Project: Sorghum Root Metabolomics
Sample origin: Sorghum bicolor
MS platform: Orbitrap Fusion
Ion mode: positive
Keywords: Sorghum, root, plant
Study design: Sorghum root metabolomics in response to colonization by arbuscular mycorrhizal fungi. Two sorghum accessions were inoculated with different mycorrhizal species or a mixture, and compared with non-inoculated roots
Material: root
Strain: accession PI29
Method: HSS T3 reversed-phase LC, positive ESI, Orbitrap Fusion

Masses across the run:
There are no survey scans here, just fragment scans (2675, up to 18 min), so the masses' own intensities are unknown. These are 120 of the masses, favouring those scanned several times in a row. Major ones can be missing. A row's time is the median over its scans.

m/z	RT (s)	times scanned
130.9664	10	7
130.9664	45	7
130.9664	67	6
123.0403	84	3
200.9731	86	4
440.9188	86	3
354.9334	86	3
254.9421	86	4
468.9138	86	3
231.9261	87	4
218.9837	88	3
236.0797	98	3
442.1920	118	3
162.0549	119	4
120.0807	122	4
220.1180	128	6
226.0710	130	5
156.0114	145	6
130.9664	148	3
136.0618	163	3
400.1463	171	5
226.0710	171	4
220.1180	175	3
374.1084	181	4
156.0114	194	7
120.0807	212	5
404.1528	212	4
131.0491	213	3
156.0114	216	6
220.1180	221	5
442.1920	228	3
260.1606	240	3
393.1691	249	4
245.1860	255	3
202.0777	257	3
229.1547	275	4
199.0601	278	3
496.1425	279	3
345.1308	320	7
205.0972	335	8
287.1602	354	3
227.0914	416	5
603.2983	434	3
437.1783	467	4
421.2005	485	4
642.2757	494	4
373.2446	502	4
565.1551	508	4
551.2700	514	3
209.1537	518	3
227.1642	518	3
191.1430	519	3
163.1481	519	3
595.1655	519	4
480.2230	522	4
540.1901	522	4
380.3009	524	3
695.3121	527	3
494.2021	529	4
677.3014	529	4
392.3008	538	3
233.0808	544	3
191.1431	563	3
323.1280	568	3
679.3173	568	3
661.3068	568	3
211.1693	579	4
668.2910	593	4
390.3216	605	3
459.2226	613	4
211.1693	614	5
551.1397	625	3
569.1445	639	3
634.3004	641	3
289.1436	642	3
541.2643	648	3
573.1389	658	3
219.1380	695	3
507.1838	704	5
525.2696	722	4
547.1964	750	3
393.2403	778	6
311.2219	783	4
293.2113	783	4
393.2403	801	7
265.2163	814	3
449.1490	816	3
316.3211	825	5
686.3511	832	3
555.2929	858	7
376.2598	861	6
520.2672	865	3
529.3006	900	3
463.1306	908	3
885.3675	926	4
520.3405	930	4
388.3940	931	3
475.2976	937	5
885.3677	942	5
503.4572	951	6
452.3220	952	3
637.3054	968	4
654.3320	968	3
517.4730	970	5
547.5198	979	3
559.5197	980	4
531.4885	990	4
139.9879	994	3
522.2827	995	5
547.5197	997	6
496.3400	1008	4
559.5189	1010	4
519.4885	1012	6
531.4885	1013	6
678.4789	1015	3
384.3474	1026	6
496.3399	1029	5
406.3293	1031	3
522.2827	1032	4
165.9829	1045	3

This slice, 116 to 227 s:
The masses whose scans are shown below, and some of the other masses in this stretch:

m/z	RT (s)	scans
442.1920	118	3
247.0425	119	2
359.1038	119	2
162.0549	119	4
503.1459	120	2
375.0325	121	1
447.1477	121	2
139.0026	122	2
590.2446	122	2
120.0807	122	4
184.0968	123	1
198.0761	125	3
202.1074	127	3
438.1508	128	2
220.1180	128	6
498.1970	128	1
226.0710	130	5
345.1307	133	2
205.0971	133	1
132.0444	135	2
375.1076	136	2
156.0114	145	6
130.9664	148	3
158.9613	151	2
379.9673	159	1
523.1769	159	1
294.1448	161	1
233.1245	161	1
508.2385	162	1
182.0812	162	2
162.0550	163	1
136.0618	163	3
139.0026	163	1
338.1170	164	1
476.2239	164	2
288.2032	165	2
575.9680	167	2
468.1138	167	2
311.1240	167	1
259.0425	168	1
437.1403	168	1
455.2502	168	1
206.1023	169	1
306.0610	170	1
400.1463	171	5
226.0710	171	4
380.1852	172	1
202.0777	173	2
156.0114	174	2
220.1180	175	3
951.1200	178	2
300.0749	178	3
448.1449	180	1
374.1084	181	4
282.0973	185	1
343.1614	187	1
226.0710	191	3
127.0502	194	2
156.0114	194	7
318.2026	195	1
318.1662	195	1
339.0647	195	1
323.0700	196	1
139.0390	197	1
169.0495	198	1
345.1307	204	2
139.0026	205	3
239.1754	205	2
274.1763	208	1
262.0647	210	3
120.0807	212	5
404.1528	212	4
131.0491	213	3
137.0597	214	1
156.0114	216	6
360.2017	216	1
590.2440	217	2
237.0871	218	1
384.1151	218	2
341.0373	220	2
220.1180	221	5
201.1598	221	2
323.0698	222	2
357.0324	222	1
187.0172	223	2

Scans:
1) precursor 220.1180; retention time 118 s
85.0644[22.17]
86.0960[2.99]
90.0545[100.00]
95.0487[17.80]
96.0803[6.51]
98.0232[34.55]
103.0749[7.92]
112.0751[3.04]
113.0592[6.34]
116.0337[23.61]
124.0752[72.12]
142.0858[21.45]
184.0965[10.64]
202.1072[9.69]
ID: C9H17NO5, seen as [M+H]+. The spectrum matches pantothenic acid, CC(C)(CO)C(O)C(=O)NCCC(=O)O (MSI level 2). Compound class: Organic oxygen compounds > Organooxygen compounds.
Peak assignments: 202.1072 C9H16NO4+; 184.0965 C9H14NO3+; 142.0858 C7H12NO2+; 124.0752 C7H10NO+; 116.0337 C4H6NO3+ from *C(=O)NCCC(=O)O; 98.0232 C4H4NO2+; 95.0487 C6H7O+; 90.0545 C3H8NO2+; 85.0644 C5H9O+

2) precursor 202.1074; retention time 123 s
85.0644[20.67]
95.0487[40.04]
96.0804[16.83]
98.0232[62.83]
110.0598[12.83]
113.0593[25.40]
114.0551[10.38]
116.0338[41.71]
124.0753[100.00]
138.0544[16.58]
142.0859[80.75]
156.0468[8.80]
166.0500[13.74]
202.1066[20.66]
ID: Appears at about the same time as scan 1, and the two masses fit one molecule, C9H17NO5, as [M+H]+ there and [M+H-H2O]+ here. So this ion is probably C9H16NO4+.
Peak assignments: 202.1066 precursor; 142.0859 C7H12NO2+; 138.0544 C7H8NO2+; 124.0753 C7H10NO+; 116.0338 C4H6NO3+; 114.0551 C5H8NO2+; 113.0593 C6H9O2+; 110.0598 C6H8NO+; 98.0232 C4H4NO2+; 96.0804 C6H10N+; 95.0487 C6H7O+; 85.0644 C5H9O+

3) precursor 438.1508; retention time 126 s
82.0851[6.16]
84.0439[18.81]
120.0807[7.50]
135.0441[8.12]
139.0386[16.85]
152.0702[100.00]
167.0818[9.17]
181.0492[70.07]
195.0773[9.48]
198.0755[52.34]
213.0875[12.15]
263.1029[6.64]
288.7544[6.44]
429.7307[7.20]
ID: Ion formula C19H24N3O9+; adduct and structure open. (p = 0.99). Likely class: Polypeptides.
Peak assignments: 198.0755 C9H12NO4+; 181.0492 C9H9O4+; 167.0818 C8H11N2O2+; 152.0702 C8H10NO2+; 139.0386 C7H7O3+; 135.0441 C8H7O2+; 120.0807 C8H10N+; 84.0439 C4H6NO+

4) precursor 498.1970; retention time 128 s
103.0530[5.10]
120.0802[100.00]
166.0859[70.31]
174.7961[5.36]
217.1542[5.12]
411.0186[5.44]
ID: Ion formula C23H32NO11+; adduct and structure open. (p = 0.94).
Peak assignments: 166.0859 C9H12NO2+; 120.0802 C8H10N+; 103.0530 C8H7+

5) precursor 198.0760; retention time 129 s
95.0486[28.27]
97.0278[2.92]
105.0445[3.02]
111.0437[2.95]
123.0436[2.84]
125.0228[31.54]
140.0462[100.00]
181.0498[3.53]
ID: Ion formula C9H12NO4+; adduct and structure open. (p = 1.00). Likely class: Phenols.
Peak assignments: 140.0462 C7H8O3+•; 125.0228 C6H5O3+; 95.0486 C6H7O+

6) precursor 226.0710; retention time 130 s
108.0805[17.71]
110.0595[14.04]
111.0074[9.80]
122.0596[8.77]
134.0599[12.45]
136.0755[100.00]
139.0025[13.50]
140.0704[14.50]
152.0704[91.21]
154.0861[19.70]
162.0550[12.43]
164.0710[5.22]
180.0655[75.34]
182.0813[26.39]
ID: Likely formula C10H11NO5 ([M+H]+, ion C10H12NO5+). (p = 0.90).
Peak assignments: 182.0813 C9H12NO3+; 180.0655 C9H10NO3+; 162.0550 C9H8NO2+; 154.0861 C8H12NO2+; 152.0704 C8H10NO2+; 140.0704 C7H10NO2+; 136.0755 C8H10NO+; 134.0599 C8H8NO+; 122.0596 C7H8NO+; 111.0074 C5H3O3+; 110.0595 C6H8NO+; 108.0805 C7H10N+

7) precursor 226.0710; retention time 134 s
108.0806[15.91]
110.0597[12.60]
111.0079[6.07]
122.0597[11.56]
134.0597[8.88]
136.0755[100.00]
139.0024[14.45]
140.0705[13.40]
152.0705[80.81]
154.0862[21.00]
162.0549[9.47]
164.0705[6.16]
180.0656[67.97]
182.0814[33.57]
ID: Likely formula C10H11NO5 ([M+H]+, ion C10H12NO5+). (p = 0.90).
Peak assignments: 182.0814 C9H12NO3+; 180.0656 C9H10NO3+; 164.0705 C9H10NO2+; 162.0549 C9H8NO2+; 154.0862 C8H12NO2+; 152.0705 C8H10NO2+; 140.0705 C7H10NO2+; 136.0755 C8H10NO+; 134.0597 C8H8NO+; 122.0597 C7H8NO+; 111.0079 C5H3O3+; 110.0597 C6H8NO+; 108.0806 C7H10N+

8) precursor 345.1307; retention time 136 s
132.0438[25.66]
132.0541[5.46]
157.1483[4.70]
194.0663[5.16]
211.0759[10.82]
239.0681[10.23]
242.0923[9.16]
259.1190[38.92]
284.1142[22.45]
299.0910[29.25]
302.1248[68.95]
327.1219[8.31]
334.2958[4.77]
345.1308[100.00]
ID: Probably not a sample metabolite as such: calcium adduct ion, CaC11H26N2O6Na+. (p = 0.56)

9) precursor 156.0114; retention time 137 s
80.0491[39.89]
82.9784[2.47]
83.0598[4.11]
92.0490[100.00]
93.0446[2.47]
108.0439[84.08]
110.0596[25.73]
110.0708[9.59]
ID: Ion formula C6H6NO2S+; adduct and structure open. (p = 0.99).
Peak assignments: 108.0439 C6H6NO+; 92.0490 C6H6N+; 80.0491 C5H6N+

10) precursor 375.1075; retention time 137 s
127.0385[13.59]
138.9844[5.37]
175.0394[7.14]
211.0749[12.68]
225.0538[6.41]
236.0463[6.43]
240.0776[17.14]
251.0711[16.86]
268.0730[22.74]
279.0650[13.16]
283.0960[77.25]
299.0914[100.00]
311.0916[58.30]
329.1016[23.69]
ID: Likely formula C19H18O8 ([M+H]+, ion C19H19O8+). (p = 0.85).
Peak assignments: 329.1016 C18H17O6+; 299.0914 C17H15O5+; 283.0960 C17H15O4+; 279.0650 C17H11O4+; 268.0730 C16H12O4+•; 240.0776 C15H12O3+•; 225.0538 C14H9O3+; 211.0749 C14H11O2+; 127.0385 C6H7O3+
Ranked candidates for C19H18O8 [M+H]+: COc1cc(C2Oc3c(OC)cc(C(=O)C(=O)O)cc3C2CO)ccc1O (in silico): 16%; other: 84%

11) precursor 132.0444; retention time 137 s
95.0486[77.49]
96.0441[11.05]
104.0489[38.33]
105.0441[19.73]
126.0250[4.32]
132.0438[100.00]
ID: Likely formula C8H5NO ([M+H]+, ion C8H6NO+).

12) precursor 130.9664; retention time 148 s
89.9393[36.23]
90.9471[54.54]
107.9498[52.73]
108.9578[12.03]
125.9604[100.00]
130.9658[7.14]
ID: Likely inorganic or metal-containing ion. (p = 0.80)

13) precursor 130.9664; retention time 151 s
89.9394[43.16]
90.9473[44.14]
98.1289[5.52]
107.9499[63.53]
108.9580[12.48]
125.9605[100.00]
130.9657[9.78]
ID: Likely inorganic or metal-containing ion. (p = 0.80)

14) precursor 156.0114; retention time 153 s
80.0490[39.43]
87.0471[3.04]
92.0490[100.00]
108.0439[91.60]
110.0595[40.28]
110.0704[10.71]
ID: [M+H-H2O]+ of C6H7NO3S, probably Sulfanilic acid, Nc1ccc(S(=O)(=O)O)cc1. (p = 0.84).
Peak assignments: 108.0439 C6H6NO+; 92.0490 C6H6N+ from *c1ccc(N)cc1; 80.0490 C5H6N+
Ranked candidates for C6H7NO3S [M+H-H2O]+: Sulfanilic acid, Nc1ccc(S(=O)(=O)O)cc1: 84%; other: 16%

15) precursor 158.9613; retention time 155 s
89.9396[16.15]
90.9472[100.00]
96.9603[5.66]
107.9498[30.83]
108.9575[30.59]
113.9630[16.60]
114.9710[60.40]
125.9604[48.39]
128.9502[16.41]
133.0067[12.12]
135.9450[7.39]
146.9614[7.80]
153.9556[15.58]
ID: Likely salt cluster ion. (p = 0.80)

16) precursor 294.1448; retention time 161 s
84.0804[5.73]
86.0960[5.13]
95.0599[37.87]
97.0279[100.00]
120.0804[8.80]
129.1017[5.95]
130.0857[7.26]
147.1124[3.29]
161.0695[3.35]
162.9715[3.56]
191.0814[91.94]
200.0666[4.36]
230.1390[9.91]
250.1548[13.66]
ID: Best ion formula, uncertain: C14H20N3O4+. (p = 0.60).
Peak assignments: 250.1548 C13H20N3O2+; 200.0666 C7H10N3O4+; 191.0814 C10H11N2O2+; 130.0857 C6H12NO2+; 129.1017 C6H13N2O+; 120.0804 C8H10N+; 97.0279 C5H5O2+; 95.0599 C5H7N2+; 86.0960 C5H12N+; 84.0804 C5H10N+

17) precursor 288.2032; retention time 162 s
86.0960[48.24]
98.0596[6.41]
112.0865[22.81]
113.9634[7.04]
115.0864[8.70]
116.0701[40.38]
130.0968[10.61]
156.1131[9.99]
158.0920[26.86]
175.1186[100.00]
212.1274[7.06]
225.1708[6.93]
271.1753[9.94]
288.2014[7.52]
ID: Tentative: isoleucylarginine (C12H25N5O3, [M+H]+), CCC(C)C(N)C(=O)NC(CCCN=C(N)N)C(=O)O, or a close isomer. Class: Carboxylic acids and derivatives.
Peak assignments: 288.2014 precursor; 271.1753 C12H23N4O3+; 225.1708 C11H21N4O+; 175.1186 C6H15N4O2+; 158.0920 C6H12N3O2+; 156.1131 C7H14N3O+; 130.0968 C5H12N3O+; 116.0701 C5H10NO2+; 115.0864 C5H11N2O+; 112.0865 C5H10N3+; 98.0596 C5H8NO+; 86.0960 C5H12N+

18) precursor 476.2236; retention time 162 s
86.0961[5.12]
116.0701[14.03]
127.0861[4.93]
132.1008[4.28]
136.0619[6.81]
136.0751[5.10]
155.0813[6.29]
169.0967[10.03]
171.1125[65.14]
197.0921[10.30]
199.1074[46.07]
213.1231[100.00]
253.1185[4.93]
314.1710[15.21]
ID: Likely formula C20H33N3O10 ([M+H]+, ion C20H34N3O10+). (p = 0.99).
Peak assignments: 314.1710 C16H26O6+•; 213.1231 C10H17N2O3+; 199.1074 C9H15N2O3+; 197.0921 C9H13N2O3+; 171.1125 C8H15N2O2+; 169.0967 C8H13N2O2+; 155.0813 C7H11N2O2+; 136.0751 C8H10NO+; 132.1008 C6H14NO2+; 127.0861 C6H11N2O+; 116.0701 C5H10NO2+; 86.0961 C5H12N+
Ranked candidates for C20H33N3O10 [M+H]+: CC(OC1OC(CO)C(O)C(O)C1O)C(N)C(=O)N1CCCC1C(=O)N1CCCC1C(=O)O (in silico): 16%; other: 84%

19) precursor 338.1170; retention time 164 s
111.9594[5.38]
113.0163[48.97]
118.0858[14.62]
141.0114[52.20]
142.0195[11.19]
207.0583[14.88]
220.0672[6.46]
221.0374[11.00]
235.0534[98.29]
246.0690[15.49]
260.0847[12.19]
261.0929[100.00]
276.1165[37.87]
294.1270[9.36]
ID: Ranked ion formulas (unconfirmed): C15H20N3O4S+, score 0.87. Top candidate: [M+H]+ of C15H19N3O4S. If C15H20N3O4S+: assigned ions: 294.1270 C14H20N3O2S+, 276.1165 C14H18N3OS+, 260.0847 C13H14N3OS+, 246.0690 C12H12N3OS+, 235.0534 C11H11N2O2S+, 221.0374 C10H9N2O2S+, 207.0583 C10H11N2OS+, 141.0114 C5H5N2OS+, 118.0858 C5H12NO2+, 113.0163 C4H5N2S+. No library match.

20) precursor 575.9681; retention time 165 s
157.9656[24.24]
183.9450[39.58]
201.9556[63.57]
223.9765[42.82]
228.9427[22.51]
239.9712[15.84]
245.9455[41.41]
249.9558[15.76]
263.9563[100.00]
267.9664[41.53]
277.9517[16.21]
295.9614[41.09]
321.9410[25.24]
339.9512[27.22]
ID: Likely inorganic or metal-containing ion. (p = 0.80)

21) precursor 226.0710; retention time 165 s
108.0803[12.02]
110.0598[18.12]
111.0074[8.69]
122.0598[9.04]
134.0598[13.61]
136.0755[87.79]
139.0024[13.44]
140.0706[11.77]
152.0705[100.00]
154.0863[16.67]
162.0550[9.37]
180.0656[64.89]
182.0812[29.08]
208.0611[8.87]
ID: Likely formula C10H11NO5 ([M+H]+, ion C10H12NO5+). (p = 0.90).
Peak assignments: 182.0812 C9H12NO3+; 180.0656 C9H10NO3+; 162.0550 C9H8NO2+; 154.0863 C8H12NO2+; 152.0705 C8H10NO2+; 140.0706 C7H10NO2+; 136.0755 C8H10NO+; 134.0598 C8H8NO+; 122.0598 C7H8NO+; 111.0074 C5H3O3+; 110.0598 C6H8NO+; 108.0803 C7H10N+

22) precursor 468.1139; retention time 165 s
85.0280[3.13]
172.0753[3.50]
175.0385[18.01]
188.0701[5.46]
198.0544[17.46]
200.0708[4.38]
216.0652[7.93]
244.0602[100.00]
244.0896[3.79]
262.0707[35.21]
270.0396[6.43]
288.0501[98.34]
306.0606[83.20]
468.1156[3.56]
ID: Best ion formula, uncertain: C20H22NO12+. (p = 0.60).
Peak assignments: 468.1156 precursor; 306.0606 C14H12NO7+; 288.0501 C14H10NO6+; 270.0396 C14H8NO5+; 262.0707 C13H12NO5+; 244.0602 C13H10NO4+; 216.0652 C12H10NO3+; 200.0708 C12H10NO2+; 198.0544 C12H8NO2+; 188.0701 C11H10NO2+; 175.0385 C10H7O3+

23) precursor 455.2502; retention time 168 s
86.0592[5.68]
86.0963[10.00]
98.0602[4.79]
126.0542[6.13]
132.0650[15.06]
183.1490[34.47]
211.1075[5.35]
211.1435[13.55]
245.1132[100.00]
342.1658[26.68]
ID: Likely formula C21H34N4O7 ([M+H]+, ion C21H35N4O7+). (p = 0.94). Likely class: Polypeptides.
Peak assignments: 245.1132 C10H17N2O5+; 211.1435 C11H19N2O2+; 211.1075 C10H15N2O3+; 183.1490 C10H19N2O+; 132.0650 C5H10NO3+; 126.0542 C6H8NO2+; 98.0602 C5H8NO+; 86.0963 C5H12N+; 86.0592 C4H8NO+
Ranked candidates for C21H34N4O7 [M+H]+: CC(C)CC(N)C(=O)N1CCCC1C(=O)N1CCCC1C(=O)NC(CCC(=O)O)C(=O)O (in silico): 9%; CCC(C)C(N)C(=O)N1CCCC1C(=O)N1CCCC1C(=O)NC(CCC(=O)O)C(=O)O (in silico): 9%; other: 82%

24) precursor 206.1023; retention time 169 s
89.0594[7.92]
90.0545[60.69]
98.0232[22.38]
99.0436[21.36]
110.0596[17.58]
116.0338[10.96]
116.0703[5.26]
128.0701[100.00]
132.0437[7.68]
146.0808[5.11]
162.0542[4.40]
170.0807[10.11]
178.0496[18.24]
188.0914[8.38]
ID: Likely formula C8H15NO5 ([M+H]+, ion C8H16NO5+). (p = 0.99).
Peak assignments: 188.0914 C8H14NO4+; 170.0807 C8H12NO3+; 146.0808 C6H12NO3+; 128.0701 C6H10NO2+; 116.0703 C5H10NO2+; 116.0338 C4H6NO3+; 110.0596 C6H8NO+; 99.0436 C5H7O2+; 98.0232 C4H4NO2+; 90.0545 C3H8NO2+; 89.0594 C4H9O2+
Ranked candidates for C8H15NO5 [M+H]+: 3-[(2,3-dihydroxy-3-methylbutanoyl)amino]propanoic acid, CC(C)(O)C(O)C(=O)NCCC(=O)O: 39%; 3-[(2,4-dihydroxy-3-methylbutanoyl)amino]propanoic acid, CC(CO)C(O)C(=O)NCCC(=O)O: 9%; other: 52%

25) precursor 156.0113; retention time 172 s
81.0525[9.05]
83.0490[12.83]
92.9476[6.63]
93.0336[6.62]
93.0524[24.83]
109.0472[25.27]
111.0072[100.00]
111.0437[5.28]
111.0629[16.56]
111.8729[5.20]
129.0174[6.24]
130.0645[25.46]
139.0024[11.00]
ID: Ion formula C6H6NO2S+; adduct and structure open. A better scan would help confirm this. Much of the strong signal is not assigned to this ion.

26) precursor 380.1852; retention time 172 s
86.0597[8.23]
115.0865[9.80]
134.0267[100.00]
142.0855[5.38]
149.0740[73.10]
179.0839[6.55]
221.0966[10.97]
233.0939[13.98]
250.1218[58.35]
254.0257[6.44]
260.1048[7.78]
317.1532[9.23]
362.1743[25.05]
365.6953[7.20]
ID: Losses from the precursor: H2O to 362.1743. Fragments with one fitting formula: 142.0855 C7H12NO2+, 115.0865 C5H11N2O+, 86.0597 C4H8NO+. Ranked ion formulas (unconfirmed): C15H30N3O6S+, score 0.37. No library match.

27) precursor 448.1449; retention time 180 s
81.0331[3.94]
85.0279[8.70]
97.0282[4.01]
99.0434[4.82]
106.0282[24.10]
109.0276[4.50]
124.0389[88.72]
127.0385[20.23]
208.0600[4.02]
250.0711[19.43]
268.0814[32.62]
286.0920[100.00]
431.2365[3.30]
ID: Likely formula C18H25NO12 ([M+H]+, ion C18H26NO12+). (p = 0.99).
Peak assignments: 286.0920 C12H16NO7+; 268.0814 C12H14NO6+; 250.0711 C12H12NO5+; 208.0600 C10H10NO4+; 127.0385 C6H7O3+; 124.0389 C6H6NO2+; 109.0276 C6H5O2+; 106.0282 C6H4NO+; 99.0434 C5H7O2+; 97.0282 C5H5O2+; 85.0279 C4H5O2+
Ranked candidates for C18H25NO12 [M+H]+: O=C(OCC1OC(OC2(CO)OC(CO)C(O)C2O)C(O)C(O)C1O)c1cccnc1 (in silico): 16%; O=C(OCC1OC(OC2OC(CO)C(O)C(O)C2O)C(O)C(O)C1O)c1cccnc1 (in silico): 5%; other: 79%

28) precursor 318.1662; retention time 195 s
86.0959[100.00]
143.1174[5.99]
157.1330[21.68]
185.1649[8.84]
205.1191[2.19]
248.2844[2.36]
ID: Likely formula C13H23N3O6 ([M+H]+, ion C13H24N3O6+). (p = 0.94). Likely class: Polypeptides.
Peak assignments: 185.1649 C10H21N2O+; 157.1330 C8H17N2O+; 143.1174 C7H15N2O+; 86.0959 C5H12N+

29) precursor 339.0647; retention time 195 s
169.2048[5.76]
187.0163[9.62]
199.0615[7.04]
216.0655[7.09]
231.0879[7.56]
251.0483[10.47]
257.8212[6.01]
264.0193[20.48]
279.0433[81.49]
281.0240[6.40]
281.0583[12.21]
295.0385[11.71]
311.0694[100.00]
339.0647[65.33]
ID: Losses from the precursor: CO to 311.0694, C2H4O2 to 279.0433. No formula scored well. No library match.

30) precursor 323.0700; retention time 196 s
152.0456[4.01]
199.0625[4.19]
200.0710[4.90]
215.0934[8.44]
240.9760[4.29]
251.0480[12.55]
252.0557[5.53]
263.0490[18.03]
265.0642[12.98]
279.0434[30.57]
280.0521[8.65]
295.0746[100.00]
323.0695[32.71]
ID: Losses from the precursor: CO to 295.0746, C2H4O2 to 263.0490. Ranked ion formulas (unconfirmed): C13H13FN4O3P+, score 0.08. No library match.

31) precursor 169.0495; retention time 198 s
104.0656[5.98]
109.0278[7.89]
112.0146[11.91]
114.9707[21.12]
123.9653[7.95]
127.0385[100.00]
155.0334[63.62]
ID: Likely formula C8H8O4 ([M+H]+, ion C8H9O4+). (p = 0.71).
Peak assignments: 155.0334 C7H7O4+; 127.0385 C6H7O3+; 112.0146 C5H4O3+•; 109.0278 C6H5O2+
Ranked candidates for C8H8O4 [M+H]+: 2,6-Dimethoxyquinone, COC1=CC(=O)C=C(OC)C1=O: 14%; 2,5-Dimethoxy-1,4-benzoquinone, COC1=CC(=O)C(OC)=CC1=O: 4%; other: 82%

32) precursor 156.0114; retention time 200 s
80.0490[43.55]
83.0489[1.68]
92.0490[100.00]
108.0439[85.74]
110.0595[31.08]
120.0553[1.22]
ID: Ion formula C6H6NO2S+; adduct and structure open. (p = 0.99).
Peak assignments: 108.0439 C6H6NO+; 92.0490 C6H6N+; 80.0490 C5H6N+

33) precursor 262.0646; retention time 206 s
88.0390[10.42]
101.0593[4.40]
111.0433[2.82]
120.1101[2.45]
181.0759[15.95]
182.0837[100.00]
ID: Likely formula C12H11N3O2S ([M+H]+, ion C12H12N3O2S+). A better scan would help confirm this. (p = 0.76).
Peak assignments: 182.0837 C12H10N2+•; 181.0759 C12H9N2+; 88.0390 C3H6NO2+

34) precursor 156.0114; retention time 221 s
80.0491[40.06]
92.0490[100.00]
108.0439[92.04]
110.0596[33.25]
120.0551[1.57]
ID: [M+H-H2O]+ of C6H7NO3S, probably Sulfanilic acid, Nc1ccc(S(=O)(=O)O)cc1. (p = 0.85).
Peak assignments: 108.0439 C6H6NO+; 92.0490 C6H6N+ from *c1ccc(N)cc1; 80.0491 C5H6N+
Ranked candidates for C6H7NO3S [M+H-H2O]+: Sulfanilic acid, Nc1ccc(S(=O)(=O)O)cc1: 85%; other: 15%

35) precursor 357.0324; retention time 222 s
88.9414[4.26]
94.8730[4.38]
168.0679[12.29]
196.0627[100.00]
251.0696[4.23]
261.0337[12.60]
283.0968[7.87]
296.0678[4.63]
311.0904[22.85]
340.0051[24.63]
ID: Losses from the precursor: NH3 to 340.0051. Ranked ion formulas (unconfirmed): C15H16Cl2N2O2P+, score 0.28; C14H15BrN4NaO+, score 0.10. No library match.

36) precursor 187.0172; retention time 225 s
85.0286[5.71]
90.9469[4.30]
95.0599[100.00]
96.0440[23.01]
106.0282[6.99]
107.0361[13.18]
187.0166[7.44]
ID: Ion formula C6H7N2O3S+; adduct and structure open. (p = 0.99).
Peak assignments: 187.0166 precursor; 107.0361 C6H5NO+•; 106.0282 C6H4NO+; 96.0440 C5H6NO+; 95.0599 C5H7N2+; 85.0286 C4H5O2+

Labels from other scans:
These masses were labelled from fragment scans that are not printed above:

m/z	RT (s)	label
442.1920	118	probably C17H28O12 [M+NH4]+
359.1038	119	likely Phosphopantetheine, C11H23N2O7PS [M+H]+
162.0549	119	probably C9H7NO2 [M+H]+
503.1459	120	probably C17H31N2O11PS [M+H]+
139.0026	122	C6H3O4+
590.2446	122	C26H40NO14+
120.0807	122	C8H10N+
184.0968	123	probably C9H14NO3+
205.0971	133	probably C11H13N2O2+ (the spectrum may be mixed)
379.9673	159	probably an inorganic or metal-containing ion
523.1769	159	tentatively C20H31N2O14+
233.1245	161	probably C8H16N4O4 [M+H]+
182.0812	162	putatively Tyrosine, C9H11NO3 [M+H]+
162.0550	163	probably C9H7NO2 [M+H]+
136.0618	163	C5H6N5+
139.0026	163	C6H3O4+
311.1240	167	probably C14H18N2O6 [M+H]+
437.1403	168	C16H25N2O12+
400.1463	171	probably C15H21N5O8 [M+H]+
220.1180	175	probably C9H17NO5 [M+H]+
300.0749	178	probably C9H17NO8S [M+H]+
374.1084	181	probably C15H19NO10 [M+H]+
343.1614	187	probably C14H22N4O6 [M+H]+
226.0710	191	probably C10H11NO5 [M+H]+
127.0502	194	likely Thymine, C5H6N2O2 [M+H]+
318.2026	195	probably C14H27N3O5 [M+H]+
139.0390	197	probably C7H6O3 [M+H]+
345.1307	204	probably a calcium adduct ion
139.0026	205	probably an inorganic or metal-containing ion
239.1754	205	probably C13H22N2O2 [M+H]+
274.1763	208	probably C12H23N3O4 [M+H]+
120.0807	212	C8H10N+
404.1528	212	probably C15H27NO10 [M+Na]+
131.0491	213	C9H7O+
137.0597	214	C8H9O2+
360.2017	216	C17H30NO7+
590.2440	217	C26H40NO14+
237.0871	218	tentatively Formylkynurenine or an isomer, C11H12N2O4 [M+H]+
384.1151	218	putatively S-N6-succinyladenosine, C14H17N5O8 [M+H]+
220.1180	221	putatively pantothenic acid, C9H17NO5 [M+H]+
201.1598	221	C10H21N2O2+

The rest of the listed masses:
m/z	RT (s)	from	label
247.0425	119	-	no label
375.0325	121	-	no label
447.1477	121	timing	probably [M+Na]+ of the molecule that gives 442.1920 (C17H28O12)
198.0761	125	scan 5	C9H12NO4+
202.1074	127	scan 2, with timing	probably [M+H-H2O]+ of the molecule that gives 220.1180 (putatively pantothenic acid)
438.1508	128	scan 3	C19H24N3O9+
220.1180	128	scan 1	putatively pantothenic acid, C9H17NO5 [M+H]+
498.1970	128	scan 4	C23H32NO11+
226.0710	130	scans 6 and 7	probably C10H11NO5 [M+H]+
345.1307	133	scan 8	probably a calcium adduct ion
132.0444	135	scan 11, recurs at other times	probably C8H5NO [M+H]+ (perhaps background, or a peak's tail)
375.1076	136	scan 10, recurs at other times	probably C19H18O8 [M+H]+ (perhaps background, or a peak's tail)
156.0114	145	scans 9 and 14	likely Sulfanilic acid, C6H7NO3S [M+H-H2O]+, usually a lab contaminant
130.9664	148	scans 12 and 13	probably an inorganic or metal-containing ion
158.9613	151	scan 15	probably a salt cluster ion
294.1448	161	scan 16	tentatively C14H20N3O4+
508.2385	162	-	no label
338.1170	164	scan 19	no label
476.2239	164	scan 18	probably C20H33N3O10 [M+H]+
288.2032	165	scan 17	tentatively isoleucylarginine or an isomer, C12H25N5O3 [M+H]+
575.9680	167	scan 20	probably an inorganic or metal-containing ion
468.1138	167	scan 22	tentatively C20H22NO12+
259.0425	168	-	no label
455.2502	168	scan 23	probably C21H34N4O7 [M+H]+
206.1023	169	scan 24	probably C8H15NO5 [M+H]+
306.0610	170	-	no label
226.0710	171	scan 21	probably C10H11NO5 [M+H]+
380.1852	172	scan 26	no label
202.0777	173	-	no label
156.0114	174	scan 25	probably C6H6NO2S+ (the spectrum may be mixed)
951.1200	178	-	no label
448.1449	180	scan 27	probably C18H25NO12 [M+H]+
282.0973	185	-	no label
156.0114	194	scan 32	C6H6NO2S+
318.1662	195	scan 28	probably C13H23N3O6 [M+H]+
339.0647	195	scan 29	no label
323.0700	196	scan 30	no label
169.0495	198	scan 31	probably C8H8O4 [M+H]+
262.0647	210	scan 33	probably C12H11N3O2S [M+H]+
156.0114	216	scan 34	likely Sulfanilic acid, C6H7NO3S [M+H-H2O]+, usually a lab contaminant
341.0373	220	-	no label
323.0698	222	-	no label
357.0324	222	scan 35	no label
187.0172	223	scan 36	C6H7N2O3S+

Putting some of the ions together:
- At 118 s, 2 masses probably come from one molecule, C17H28O12: 442.1920 [M+NH4]+ and 447.1477 [M+Na]+.
- At 128 s, 2 masses probably come from one molecule, putatively pantothenic acid (C9H17NO5): 220.1180 [M+H]+ and 202.1074 [M+H-H2O]+.